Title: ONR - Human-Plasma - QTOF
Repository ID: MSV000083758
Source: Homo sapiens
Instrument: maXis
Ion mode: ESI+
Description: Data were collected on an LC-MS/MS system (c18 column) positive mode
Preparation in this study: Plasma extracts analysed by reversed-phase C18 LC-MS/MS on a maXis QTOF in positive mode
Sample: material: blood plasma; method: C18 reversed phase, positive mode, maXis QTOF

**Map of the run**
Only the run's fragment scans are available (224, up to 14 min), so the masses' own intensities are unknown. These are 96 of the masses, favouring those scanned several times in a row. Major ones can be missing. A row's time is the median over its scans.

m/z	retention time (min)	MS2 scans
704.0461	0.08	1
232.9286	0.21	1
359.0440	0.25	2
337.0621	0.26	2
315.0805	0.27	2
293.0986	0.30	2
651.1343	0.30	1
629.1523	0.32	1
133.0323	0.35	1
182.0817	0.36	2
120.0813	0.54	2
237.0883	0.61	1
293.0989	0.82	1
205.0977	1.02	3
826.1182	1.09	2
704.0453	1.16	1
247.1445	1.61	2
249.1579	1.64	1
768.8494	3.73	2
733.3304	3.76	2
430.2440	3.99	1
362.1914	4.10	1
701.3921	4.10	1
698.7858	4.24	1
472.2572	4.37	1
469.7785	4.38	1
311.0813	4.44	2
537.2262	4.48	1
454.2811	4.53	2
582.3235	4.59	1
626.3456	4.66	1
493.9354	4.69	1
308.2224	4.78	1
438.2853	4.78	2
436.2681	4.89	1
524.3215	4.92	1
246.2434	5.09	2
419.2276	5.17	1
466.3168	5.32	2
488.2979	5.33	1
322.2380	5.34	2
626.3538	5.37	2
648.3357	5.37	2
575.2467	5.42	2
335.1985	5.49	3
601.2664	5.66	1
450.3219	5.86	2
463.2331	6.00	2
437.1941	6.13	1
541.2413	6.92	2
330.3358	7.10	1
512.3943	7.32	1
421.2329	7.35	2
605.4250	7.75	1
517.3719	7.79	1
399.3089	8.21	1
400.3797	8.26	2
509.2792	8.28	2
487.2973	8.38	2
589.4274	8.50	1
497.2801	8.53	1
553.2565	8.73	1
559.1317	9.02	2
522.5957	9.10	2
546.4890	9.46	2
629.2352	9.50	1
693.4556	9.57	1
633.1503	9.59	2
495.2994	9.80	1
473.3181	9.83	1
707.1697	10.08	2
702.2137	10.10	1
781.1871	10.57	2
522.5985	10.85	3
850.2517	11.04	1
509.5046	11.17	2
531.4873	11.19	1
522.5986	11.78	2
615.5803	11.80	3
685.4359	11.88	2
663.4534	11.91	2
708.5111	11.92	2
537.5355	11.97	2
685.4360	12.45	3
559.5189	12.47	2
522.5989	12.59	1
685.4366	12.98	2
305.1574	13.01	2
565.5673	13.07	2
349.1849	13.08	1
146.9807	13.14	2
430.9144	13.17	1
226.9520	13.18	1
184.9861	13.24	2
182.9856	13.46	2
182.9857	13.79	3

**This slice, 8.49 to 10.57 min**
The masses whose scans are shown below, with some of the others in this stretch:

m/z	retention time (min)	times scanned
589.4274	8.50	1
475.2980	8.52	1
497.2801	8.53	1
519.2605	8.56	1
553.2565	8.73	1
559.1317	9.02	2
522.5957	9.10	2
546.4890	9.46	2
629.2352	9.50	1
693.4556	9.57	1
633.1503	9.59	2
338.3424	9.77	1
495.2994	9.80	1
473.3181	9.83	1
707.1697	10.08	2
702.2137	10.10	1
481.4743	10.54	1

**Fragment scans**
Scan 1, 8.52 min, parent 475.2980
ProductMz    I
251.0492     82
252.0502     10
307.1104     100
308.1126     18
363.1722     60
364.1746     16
Ion C28H44O4P+, likely [M+H]+ of C28H43O4P; structure open. Class: Organic phosphoric acids and derivatives.
Peak assignments:
307.1104 C16H20O4P+ loss of C12H24
363.1722 C20H28O4P+ loss of C8H16

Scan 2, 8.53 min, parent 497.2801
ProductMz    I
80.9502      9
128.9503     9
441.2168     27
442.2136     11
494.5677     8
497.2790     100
Comes out with scan 1, and together they fit one molecule, C28H43O4P, as [M+H]+ there and [M+Na]+ here. Without that clue: Best ion formula, uncertain: C32H37N2O3+. A better scan would help confirm this.

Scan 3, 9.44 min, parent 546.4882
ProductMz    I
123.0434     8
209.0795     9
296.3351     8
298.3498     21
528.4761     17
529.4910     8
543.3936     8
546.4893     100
Best ion formula, uncertain: C35H64NO3+. A better scan would help confirm this.

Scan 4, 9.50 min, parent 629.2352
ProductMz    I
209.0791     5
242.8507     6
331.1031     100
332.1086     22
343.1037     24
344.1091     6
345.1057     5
Candidate ion formulas, none certain: C31H37N2O12+ 0.14. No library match.

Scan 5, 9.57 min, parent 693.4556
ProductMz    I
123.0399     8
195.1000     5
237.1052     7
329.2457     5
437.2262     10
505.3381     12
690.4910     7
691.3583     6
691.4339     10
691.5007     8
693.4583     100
Ion formula C37H66NaO10+; adduct and structure open. A better scan would help confirm this.

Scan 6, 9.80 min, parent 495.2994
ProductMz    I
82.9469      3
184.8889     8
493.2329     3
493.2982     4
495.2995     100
Best ion formula, uncertain: C33H39N2O2+. A better scan would help confirm this.

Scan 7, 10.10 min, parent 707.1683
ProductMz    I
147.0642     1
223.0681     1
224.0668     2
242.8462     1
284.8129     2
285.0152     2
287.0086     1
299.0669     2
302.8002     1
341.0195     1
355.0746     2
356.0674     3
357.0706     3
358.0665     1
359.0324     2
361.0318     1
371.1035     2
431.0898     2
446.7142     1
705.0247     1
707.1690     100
Likely siloxane background ion. A better scan would help confirm this.

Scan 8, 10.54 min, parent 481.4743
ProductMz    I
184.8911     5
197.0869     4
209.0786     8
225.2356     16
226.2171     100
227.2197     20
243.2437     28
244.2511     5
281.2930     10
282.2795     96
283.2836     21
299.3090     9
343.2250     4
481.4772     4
Candidate ion formulas, none certain: C30H61N2O2+ 0.50. If right, neutral C30H60N2O2, [M+H]+. Under C30H61N2O2+: peaks explained: 282.2795 C18H36NO+, 243.2437 C14H31N2O+, 226.2171 C14H28NO+. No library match.

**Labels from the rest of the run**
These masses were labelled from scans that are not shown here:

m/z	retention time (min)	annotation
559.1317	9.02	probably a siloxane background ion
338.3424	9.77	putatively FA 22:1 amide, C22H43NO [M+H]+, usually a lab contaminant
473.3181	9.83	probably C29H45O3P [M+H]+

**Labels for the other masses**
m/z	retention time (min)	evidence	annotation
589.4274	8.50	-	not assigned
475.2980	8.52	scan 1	probably C28H43O4P [M+H]+
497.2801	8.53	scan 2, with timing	tentatively C32H37N2O3+, though it may just be [M+Na]+ of the molecule that gives 475.2980 (C28H43O4P)
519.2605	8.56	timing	probably [M+2Na-H]+ of the molecule that gives 475.2980 (C28H43O4P)
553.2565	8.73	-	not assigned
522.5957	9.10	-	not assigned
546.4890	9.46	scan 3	tentatively C35H64NO3+
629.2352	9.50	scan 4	not assigned
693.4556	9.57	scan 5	probably C37H66NaO10+
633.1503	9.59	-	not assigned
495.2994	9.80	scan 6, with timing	tentatively C33H39N2O2+, though it may just be [M+Na]+ of the molecule that gives 473.3181 (C29H45O3P)
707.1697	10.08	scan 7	probably a siloxane background ion
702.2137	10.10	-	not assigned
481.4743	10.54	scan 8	not assigned

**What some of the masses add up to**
- At 8.52 min, 2 masses probably come from one molecule, C28H43O4P: 475.2980 [M+H]+ and 519.2605 [M+2Na-H]+.